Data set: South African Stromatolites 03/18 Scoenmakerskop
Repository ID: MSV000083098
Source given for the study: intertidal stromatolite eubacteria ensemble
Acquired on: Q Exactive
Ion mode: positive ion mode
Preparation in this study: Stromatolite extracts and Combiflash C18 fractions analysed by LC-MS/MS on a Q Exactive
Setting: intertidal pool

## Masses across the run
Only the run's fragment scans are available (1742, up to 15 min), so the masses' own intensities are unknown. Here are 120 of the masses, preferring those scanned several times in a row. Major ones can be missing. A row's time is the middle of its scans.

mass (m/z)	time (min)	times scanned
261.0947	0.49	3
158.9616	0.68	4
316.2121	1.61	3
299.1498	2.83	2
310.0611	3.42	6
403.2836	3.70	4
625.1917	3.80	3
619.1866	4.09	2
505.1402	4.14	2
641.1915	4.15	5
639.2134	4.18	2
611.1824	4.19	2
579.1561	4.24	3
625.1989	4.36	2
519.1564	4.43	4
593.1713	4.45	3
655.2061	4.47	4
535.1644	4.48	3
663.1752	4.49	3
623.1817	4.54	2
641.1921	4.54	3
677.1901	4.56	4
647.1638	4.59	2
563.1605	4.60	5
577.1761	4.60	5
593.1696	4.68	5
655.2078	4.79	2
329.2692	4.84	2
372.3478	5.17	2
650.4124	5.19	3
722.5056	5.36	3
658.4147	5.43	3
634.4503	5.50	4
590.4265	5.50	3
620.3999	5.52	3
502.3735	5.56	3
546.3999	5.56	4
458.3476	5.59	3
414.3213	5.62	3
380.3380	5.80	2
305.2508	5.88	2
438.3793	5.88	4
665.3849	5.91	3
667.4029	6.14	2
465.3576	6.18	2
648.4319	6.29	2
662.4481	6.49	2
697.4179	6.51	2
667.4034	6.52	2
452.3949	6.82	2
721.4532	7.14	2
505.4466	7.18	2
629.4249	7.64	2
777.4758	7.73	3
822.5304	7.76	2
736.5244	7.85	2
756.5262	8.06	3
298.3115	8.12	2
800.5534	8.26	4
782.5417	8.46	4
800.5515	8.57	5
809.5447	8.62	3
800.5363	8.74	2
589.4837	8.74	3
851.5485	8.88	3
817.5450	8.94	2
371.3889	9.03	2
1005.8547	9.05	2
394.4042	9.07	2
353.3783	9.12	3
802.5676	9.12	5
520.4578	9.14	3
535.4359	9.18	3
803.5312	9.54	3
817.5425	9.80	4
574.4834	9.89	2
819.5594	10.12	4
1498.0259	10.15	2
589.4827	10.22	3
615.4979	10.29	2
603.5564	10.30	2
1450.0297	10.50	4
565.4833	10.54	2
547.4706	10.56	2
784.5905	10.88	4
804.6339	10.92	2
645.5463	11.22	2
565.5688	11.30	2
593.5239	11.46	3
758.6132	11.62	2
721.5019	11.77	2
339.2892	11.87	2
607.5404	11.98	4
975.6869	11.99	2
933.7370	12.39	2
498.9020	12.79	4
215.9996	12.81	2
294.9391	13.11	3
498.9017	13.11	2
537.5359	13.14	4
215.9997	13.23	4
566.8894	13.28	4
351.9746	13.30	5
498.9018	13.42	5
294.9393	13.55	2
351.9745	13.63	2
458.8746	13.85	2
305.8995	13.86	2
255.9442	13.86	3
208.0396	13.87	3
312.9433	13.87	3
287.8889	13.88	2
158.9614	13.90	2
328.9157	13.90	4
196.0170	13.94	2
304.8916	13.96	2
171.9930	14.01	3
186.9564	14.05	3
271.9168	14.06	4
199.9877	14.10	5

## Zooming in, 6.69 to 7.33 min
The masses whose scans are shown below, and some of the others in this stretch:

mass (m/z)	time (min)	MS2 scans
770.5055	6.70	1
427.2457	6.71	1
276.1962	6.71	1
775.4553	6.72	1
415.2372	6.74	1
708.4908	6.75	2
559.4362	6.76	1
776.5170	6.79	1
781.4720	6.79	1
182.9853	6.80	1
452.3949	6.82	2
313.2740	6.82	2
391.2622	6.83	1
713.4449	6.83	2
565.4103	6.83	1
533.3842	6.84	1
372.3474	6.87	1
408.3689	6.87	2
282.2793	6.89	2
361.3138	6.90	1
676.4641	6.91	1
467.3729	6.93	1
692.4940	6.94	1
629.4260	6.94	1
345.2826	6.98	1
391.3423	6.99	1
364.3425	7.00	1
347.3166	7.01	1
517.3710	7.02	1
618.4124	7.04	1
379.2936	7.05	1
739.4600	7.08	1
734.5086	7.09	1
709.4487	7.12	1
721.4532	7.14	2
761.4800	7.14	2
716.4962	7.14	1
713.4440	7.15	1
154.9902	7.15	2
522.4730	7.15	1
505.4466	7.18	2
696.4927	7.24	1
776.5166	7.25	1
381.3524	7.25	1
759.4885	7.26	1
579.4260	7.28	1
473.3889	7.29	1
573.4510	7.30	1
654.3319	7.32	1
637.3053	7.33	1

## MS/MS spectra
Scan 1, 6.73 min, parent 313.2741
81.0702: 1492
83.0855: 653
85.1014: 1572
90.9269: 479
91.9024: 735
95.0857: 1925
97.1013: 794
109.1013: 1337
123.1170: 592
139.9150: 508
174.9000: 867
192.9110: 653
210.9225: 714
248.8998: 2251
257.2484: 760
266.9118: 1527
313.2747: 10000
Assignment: Ion formula C19H37O3+; adduct and structure open.
Annotated peaks: 81.0702 C6H9+; 83.0855 C6H11+; 85.1014 C6H13+; 95.0857 C7H11+; 97.1013 C7H13+; 109.1013 C8H13+; 123.1170 C9H15+; 257.2484 C16H33O2+ (C3H4O lost); 313.2747 C19H37O3+ (precursor)

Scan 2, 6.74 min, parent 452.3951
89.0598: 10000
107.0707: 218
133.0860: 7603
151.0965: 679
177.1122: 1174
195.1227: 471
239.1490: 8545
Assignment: [M+NH4]+ of C24H50O6; probably CCCCCCCCCCCCCCOCCOCCOCCOCCOCCO or a near isomer. Class: Organooxygen compounds.
Annotated peaks: 151.0965 C6H15O4+; 195.1227 C8H19O5+; 239.1490 C10H23O6+

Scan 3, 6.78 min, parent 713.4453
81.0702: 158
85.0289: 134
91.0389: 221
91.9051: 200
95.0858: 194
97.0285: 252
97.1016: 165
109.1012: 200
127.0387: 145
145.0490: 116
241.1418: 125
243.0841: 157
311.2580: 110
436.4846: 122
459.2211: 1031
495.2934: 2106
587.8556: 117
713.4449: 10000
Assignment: Fragments with one fitting formula: 127.0387 C6H7O3+, 109.1012 C8H13+, 97.1016 C7H13+, 97.0285 C5H5O2+, 95.0858 C7H11+, 91.0389 C3H7O3+, 85.0289 C4H5O2+, 81.0702 C6H9+. Formula candidates: C36H66NaO12+, score 0.29.

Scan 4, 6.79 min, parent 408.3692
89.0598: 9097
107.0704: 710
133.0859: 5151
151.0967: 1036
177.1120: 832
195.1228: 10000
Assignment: [M+NH4]+ of C22H46O5; a weak lead is 2-[2-[2-(2-tetradecoxyethoxy)ethoxy]ethoxy]ethanol, CCCCCCCCCCCCCCOCCOCCOCCOCCO or something close to it. Class: Organooxygen compounds.
Annotated peaks: 107.0704 C4H11O3+; 151.0967 C6H15O4+; 195.1228 C8H19O5+

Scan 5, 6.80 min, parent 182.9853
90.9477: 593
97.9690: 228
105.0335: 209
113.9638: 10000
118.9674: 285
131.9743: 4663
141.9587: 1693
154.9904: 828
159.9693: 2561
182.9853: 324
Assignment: Reads as inorganic or metal-containing ion.

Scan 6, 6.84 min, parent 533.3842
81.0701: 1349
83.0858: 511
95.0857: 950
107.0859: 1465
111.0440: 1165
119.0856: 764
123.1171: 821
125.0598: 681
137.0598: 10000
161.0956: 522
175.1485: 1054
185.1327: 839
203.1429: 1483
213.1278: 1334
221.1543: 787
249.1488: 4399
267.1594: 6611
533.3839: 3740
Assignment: Ion formula C32H53O6+; adduct and structure open.
Annotated peaks: 81.0701 C6H9+; 83.0858 C6H11+; 95.0857 C7H11+; 107.0859 C8H11+; 111.0440 C6H7O2+; 119.0856 C9H11+; 123.1171 C9H15+; 125.0598 C7H9O2+; 137.0598 C8H9O2+; 161.0956 C11H13O+; 175.1485 C13H19+; 185.1327 C14H17+; 203.1429 C14H19O+; 213.1278 C15H17O+; 221.1543 C14H21O2+; 249.1488 C15H21O3+; 267.1594 C15H23O4+; 533.3839 C32H53O6+ (precursor)

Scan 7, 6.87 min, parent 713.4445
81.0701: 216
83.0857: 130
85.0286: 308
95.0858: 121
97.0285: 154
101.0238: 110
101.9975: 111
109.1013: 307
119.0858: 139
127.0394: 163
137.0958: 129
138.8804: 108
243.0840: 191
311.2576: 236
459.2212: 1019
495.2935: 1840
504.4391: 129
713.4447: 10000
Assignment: Fragments with one fitting formula: 127.0394 C6H7O3+, 119.0858 C9H11+, 109.1013 C8H13+, 101.0238 C4H5O3+, 97.0285 C5H5O2+, 95.0858 C7H11+, 85.0286 C4H5O2+, 83.0857 C6H11+, 81.0701 C6H9+. Formula candidates: C36H66NaO12+, score 0.29.

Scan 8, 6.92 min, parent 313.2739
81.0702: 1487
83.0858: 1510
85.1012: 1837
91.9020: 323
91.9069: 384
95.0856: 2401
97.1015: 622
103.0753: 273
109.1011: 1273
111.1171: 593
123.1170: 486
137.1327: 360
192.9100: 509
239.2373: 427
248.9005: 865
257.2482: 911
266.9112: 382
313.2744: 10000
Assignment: Probably MG 16:0, C19H38O4, as [M+H-H2O]+.
Annotated peaks: 81.0702 C6H9+; 83.0858 C6H11+; 85.1012 C6H13+; 95.0856 C7H11+; 97.1015 C7H13+; 103.0753 C5H11O2+; 109.1011 C8H13+; 111.1171 C8H15+; 123.1170 C9H15+; 137.1327 C10H17+; 239.2373 C16H31O+ (C3H6O2 lost); 257.2482 C16H33O2+ (C3H4O lost); 313.2744 C19H37O3+ (precursor)

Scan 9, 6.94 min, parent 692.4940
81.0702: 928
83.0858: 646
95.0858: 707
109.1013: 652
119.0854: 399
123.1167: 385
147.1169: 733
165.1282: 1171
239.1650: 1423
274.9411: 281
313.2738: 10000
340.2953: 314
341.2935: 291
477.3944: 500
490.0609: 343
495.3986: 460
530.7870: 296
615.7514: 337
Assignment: Fragments with one fitting formula: 165.1282 C11H17O+, 147.1169 C11H15+, 109.1013 C8H13+, 95.0858 C7H11+, 83.0858 C6H11+, 81.0702 C6H9+.

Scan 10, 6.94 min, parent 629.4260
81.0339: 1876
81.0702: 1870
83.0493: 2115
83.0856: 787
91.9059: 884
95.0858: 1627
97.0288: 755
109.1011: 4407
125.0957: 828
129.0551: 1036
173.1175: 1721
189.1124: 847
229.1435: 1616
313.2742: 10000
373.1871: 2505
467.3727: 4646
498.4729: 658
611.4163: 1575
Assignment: Ion formula probably C34H61O10+.
Annotated peaks: 81.0339 C5H5O+; 81.0702 C6H9+; 83.0493 C5H7O+; 83.0856 C6H11+; 95.0858 C7H11+; 97.0288 C5H5O2+; 109.1011 C8H13+; 125.0957 C8H13O+; 129.0551 C6H9O3+; 173.1175 C9H17O3+; 189.1124 C9H17O4+; 229.1435 C12H21O4+; 313.2742 C19H37O3+; 373.1871 C18H29O8+; 467.3727 C28H51O5+; 611.4163 C34H59O9+ (H2O lost)

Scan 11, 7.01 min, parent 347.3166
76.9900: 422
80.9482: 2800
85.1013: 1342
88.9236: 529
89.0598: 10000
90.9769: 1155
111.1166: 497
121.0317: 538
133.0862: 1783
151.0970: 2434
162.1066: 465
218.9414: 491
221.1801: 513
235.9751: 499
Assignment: [M+H]+ of C20H42O4; probably 2-[2-(2-tetradecoxyethoxy)ethoxy]ethanol, CCCCCCCCCCCCCCOCCOCCOCCO or a near isomer. Class: Organooxygen compounds.
Annotated peaks: 85.1013 C6H13+; 111.1166 C8H15+; 151.0970 C6H15O4+

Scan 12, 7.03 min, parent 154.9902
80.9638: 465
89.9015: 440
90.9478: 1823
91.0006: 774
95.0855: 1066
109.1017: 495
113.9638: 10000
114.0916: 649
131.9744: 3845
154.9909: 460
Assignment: Likely iron adduct ion: FeC4H7N2O+.

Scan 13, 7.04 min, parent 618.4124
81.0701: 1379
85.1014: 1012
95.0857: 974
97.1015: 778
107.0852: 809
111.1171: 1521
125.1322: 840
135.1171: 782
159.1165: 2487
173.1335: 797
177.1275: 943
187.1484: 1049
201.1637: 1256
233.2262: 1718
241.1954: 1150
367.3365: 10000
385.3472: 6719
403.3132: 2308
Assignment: Fragments with one fitting formula: 159.1165 C12H15+, 135.1171 C10H15+, 125.1322 C9H17+, 111.1171 C8H15+, 107.0852 C8H11+, 97.1015 C7H13+, 95.0857 C7H11+, 85.1014 C6H13+, 81.0701 C6H9+. Formula candidates: C34H56N3O7+, score 0.42.

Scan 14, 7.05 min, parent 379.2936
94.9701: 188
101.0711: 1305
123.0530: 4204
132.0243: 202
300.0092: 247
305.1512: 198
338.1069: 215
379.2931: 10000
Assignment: Ion formula probably C20H40N2NaO3+.
Annotated peaks: 101.0711 C4H9N2O+; 123.0530 C4H8N2NaO+; 379.2931 C20H40N2NaO3+ (precursor)

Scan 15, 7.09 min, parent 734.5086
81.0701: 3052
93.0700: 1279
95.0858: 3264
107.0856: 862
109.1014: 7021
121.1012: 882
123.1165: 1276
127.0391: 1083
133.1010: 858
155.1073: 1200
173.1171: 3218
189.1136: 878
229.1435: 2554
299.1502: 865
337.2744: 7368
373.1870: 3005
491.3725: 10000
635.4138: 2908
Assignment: Fragments with one fitting formula: 155.1073 C9H15O2+, 133.1010 C10H13+, 127.0391 C6H7O3+, 123.1165 C9H15+, 121.1012 C9H13+, 109.1014 C8H13+, 107.0856 C8H11+, 95.0858 C7H11+, 93.0700 C7H9+, 81.0701 C6H9+.

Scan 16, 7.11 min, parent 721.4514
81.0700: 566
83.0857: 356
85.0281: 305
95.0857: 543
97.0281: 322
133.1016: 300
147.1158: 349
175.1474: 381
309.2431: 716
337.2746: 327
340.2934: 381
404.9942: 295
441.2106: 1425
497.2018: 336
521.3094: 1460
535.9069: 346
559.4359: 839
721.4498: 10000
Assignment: Fragments with one fitting formula: 133.1016 C10H13+, 97.0281 C5H5O2+, 95.0857 C7H11+, 85.0281 C4H5O2+, 83.0857 C6H11+, 81.0700 C6H9+.

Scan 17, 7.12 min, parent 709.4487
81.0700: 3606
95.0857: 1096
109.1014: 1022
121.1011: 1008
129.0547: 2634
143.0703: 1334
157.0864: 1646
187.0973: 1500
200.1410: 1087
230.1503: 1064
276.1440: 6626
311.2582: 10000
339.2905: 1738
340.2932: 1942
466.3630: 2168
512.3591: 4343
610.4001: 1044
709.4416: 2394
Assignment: Fragments with one fitting formula: 157.0864 C8H13O3+, 143.0703 C7H11O3+, 129.0547 C6H9O3+, 121.1011 C9H13+, 109.1014 C8H13+, 95.0857 C7H11+, 81.0700 C6H9+.

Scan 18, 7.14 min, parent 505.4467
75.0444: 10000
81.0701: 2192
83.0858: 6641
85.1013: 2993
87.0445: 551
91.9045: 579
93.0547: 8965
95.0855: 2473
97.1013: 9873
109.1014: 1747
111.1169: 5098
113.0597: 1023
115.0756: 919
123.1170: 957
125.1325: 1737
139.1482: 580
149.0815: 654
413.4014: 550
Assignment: Ion formula C29H61O6+; adduct and structure open. Another ion of the same compound would help confirm this.
Annotated peaks: 75.0444 C3H7O2+; 81.0701 C6H9+; 83.0858 C6H11+; 85.1013 C6H13+; 87.0445 C4H7O2+; 93.0547 C3H9O3+; 95.0855 C7H11+; 97.1013 C7H13+; 109.1014 C8H13+; 111.1169 C8H15+; 113.0597 C6H9O2+; 115.0756 C6H11O2+; 123.1170 C9H15+; 125.1325 C9H17+; 139.1482 C10H19+; 149.0815 C6H13O4+

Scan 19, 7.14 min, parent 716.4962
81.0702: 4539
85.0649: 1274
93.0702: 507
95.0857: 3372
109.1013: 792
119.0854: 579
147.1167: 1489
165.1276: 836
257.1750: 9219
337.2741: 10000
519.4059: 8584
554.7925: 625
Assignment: Fragments with one fitting formula: 165.1276 C11H17O+, 147.1167 C11H15+, 119.0854 C9H11+, 109.1013 C8H13+, 95.0857 C7H11+, 93.0702 C7H9+, 85.0649 C5H9O+, 81.0702 C6H9+. Formula candidates: C38H70NO11+, score 0.36.

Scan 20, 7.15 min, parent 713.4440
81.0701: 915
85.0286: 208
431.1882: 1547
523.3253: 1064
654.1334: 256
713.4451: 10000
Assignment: Fragments with one fitting formula: 85.0286 C4H5O2+, 81.0701 C6H9+. Formula candidates: C36H66NaO12+, score 0.22.

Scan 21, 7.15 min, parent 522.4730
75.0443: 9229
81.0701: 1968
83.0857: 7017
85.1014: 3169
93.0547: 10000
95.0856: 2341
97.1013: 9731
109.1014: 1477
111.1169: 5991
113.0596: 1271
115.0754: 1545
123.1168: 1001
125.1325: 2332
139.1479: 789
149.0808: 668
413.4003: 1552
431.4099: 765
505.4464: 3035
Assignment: Ion C29H64NO6+, likely [M+NH4]+ of C29H60O6; structure open.
Annotated peaks: 75.0443 C3H7O2+; 81.0701 C6H9+; 83.0857 C6H11+; 85.1014 C6H13+; 93.0547 C3H9O3+; 95.0856 C7H11+; 97.1013 C7H13+; 109.1014 C8H13+; 111.1169 C8H15+; 113.0596 C6H9O2+; 115.0754 C6H11O2+; 123.1168 C9H15+; 125.1325 C9H17+; 139.1479 C10H19+; 149.0808 C6H13O4+; 413.4003 C26H53O3+; 431.4099 C26H55O4+ (C3H9NO2 lost); 505.4464 C29H61O6+ (NH3 lost)

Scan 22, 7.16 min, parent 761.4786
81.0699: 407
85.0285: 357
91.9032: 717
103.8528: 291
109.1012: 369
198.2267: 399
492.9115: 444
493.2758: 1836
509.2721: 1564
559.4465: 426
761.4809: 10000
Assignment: Fragments with one fitting formula: 109.1012 C8H13+, 85.0285 C4H5O2+, 81.0699 C6H9+.

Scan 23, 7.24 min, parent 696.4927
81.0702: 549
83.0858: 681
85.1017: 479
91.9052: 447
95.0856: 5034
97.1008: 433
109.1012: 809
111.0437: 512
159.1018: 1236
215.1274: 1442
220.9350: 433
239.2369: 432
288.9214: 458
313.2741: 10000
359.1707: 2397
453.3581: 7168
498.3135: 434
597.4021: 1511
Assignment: Tentatively the lipid PE O-32:2 (C37H72NO7P, [M+Na]+). Another ion of the same compound would help confirm this.
Annotated peaks: 81.0702 C6H9+; 83.0858 C6H11+; 85.1017 C6H13+; 95.0856 C7H11+; 97.1008 C7H13+; 109.1012 C8H13+; 111.0437 C6H7O2+; 159.1018 C8H15O3+; 215.1274 C11H19O4+; 239.2369 C16H31O+; 313.2741 C19H37O3+

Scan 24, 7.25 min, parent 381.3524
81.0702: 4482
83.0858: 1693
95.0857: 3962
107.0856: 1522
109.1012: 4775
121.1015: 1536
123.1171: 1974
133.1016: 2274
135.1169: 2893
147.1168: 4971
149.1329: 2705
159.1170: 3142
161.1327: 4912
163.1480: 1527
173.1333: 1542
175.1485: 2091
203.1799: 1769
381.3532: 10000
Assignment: Ion formula C28H45+; adduct and structure open. Class: Steroids and steroid derivatives.
Annotated peaks: 81.0702 C6H9+; 83.0858 C6H11+; 95.0857 C7H11+; 107.0856 C8H11+; 109.1012 C8H13+; 121.1015 C9H13+; 123.1171 C9H15+; 133.1016 C10H13+; 135.1169 C10H15+; 147.1168 C11H15+; 149.1329 C11H17+; 159.1170 C12H15+; 161.1327 C12H17+; 163.1480 C12H19+; 173.1333 C13H17+; 175.1485 C13H19+; 203.1799 C15H23+; 381.3532 C28H45+ (precursor)

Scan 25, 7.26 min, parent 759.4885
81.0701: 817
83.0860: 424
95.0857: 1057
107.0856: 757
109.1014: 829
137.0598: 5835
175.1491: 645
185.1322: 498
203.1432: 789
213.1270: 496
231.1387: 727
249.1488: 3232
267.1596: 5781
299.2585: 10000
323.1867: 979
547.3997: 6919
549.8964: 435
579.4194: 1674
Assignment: Fragments with one fitting formula: 109.1014 C8H13+, 107.0856 C8H11+, 95.0857 C7H11+, 81.0701 C6H9+.

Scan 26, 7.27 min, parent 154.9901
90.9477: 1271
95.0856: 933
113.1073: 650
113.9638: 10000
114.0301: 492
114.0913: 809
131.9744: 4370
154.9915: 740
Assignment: Likely iron adduct ion: FeC4H7N2O+.

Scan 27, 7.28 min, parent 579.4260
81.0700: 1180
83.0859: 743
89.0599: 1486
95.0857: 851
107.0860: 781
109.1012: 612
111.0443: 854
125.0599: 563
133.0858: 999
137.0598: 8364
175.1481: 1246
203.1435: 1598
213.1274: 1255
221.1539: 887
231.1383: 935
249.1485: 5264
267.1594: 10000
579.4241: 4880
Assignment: Ion C34H59O7+, likely [M+H]+ of C34H58O7; structure open.
Annotated peaks: 81.0700 C6H9+; 83.0859 C6H11+; 95.0857 C7H11+; 107.0860 C8H11+; 109.1012 C8H13+; 111.0443 C6H7O2+; 125.0599 C7H9O2+; 137.0598 C8H9O2+; 175.1481 C13H19+; 203.1435 C14H19O+; 213.1274 C15H17O+; 221.1539 C14H21O2+; 231.1383 C15H19O2+; 249.1485 C15H21O3+; 267.1594 C15H23O4+; 579.4241 C34H59O7+ (precursor)

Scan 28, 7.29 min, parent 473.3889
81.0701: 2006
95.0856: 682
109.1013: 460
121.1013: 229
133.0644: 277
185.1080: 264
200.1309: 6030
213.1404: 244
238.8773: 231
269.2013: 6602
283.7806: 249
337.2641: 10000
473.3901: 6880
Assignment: Formula candidates: C33H49N2+, score 0.77. Assuming C33H49N2+: peaks explained: 337.2641 C23H33N2+, 269.2013 C18H25N2+, 109.1013 C8H13+, 95.0856 C7H11+, 81.0701 C6H9+.

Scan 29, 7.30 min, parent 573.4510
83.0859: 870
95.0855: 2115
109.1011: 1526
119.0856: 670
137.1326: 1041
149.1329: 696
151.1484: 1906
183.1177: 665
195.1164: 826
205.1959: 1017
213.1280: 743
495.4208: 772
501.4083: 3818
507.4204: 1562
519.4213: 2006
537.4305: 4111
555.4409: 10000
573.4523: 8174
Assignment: Ion formula C36H61O5+; adduct and structure open.
Annotated peaks: 83.0859 C6H11+; 95.0855 C7H11+; 109.1011 C8H13+; 119.0856 C9H11+; 137.1326 C10H17+; 149.1329 C11H17+; 151.1484 C11H19+; 183.1177 C14H15+; 195.1164 C15H15+; 205.1959 C15H25+; 213.1280 C15H17O+; 495.4208 C34H55O2+ (C2H6O3 lost); 501.4083 C36H53O+; 507.4204 C35H55O2+; 519.4213 C36H55O2+ (3 H2O lost); 537.4305 C36H57O3+ (2 H2O lost); 555.4409 C36H59O4+ (H2O lost); 573.4523 C36H61O5+ (precursor)

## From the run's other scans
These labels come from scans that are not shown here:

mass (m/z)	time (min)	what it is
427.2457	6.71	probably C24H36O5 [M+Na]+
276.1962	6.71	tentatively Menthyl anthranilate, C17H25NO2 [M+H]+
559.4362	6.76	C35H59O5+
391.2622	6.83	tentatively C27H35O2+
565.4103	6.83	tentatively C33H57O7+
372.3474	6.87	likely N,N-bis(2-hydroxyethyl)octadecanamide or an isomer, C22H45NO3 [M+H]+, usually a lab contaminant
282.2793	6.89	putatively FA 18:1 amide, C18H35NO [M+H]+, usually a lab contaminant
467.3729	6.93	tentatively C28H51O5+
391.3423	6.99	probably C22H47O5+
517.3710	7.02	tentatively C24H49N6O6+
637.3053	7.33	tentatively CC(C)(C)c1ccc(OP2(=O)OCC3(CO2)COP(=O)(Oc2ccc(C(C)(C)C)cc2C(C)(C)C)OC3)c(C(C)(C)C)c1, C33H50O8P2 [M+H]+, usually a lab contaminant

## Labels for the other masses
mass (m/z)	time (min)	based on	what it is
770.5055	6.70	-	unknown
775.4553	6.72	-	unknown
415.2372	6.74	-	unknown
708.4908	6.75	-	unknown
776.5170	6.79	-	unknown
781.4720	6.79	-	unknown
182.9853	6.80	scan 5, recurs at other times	probably an inorganic or metal-containing ion (perhaps background, or a peak's tail)
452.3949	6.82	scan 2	likely CCCCCCCCCCCCCCOCCOCCOCCOCCOCCO or an isomer, C24H50O6 [M+NH4]+, usually a lab contaminant
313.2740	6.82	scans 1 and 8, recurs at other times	likely MG 16:0, C19H38O4 [M+H-H2O]+ (perhaps background, or a peak's tail)
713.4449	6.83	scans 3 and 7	unknown
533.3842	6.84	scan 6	C32H53O6+
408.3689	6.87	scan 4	tentatively 2-[2-[2-(2-tetradecoxyethoxy)ethoxy]ethoxy]ethanol or an isomer, C22H46O5 [M+NH4]+, usually a lab contaminant
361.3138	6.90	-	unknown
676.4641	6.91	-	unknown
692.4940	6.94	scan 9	unknown
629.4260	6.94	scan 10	tentatively C34H61O10+
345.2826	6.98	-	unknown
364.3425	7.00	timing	probably [M+NH4]+ of the molecule that gives 347.3166 (likely 2-[2-(2-tetradecoxyethoxy)ethoxy]ethanol or an isomer), usually a lab contaminant
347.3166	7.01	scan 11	likely 2-[2-(2-tetradecoxyethoxy)ethoxy]ethanol or an isomer, C20H42O4 [M+H]+, usually a lab contaminant
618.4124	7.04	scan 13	unknown
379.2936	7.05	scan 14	tentatively C20H40N2NaO3+
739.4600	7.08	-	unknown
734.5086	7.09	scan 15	unknown
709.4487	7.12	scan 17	unknown
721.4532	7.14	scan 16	unknown
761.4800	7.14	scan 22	unknown
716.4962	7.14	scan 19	unknown
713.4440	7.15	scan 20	unknown
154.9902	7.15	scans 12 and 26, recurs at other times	probably an iron adduct ion (perhaps background, or a peak's tail)
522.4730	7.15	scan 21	probably C29H60O6 [M+NH4]+
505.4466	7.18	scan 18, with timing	probably [M+H]+ of the molecule that gives 522.4730 (C29H60O6)
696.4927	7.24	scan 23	tentatively PE O-32:2, C37H72NO7P [M+Na]+
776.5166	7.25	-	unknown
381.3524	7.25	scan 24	C28H45+
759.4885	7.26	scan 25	unknown
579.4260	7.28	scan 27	probably C34H58O7 [M+H]+
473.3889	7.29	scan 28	unknown
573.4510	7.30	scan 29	C36H61O5+
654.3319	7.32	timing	probably [M+NH4]+ of the molecule that gives 637.3053 (C33H50O8P2), usually a lab contaminant

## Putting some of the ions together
- At 7.01 min, 2 masses probably come from one molecule, likely 2-[2-(2-tetradecoxyethoxy)ethoxy]ethanol or an isomer (C20H42O4), usually a lab contaminant: 347.3166 [M+H]+ and 364.3425 [M+NH4]+.
- At 7.15 min, 2 masses probably come from one molecule, C29H60O6: 522.4730 [M+NH4]+ and 505.4466 [M+H]+.
- At 7.33 min, 2 masses probably come from one molecule, tentatively CC(C)(C)c1ccc(OP2(=O)OCC3(CO2)COP(=O)(Oc2ccc(C(C)(C)C)cc2C(C)(C)C)OC3)c(C(C)(C)C)c1 (C33H50O8P2), usually a lab contaminant: 637.3053 [M+H]+ and 654.3319 [M+NH4]+.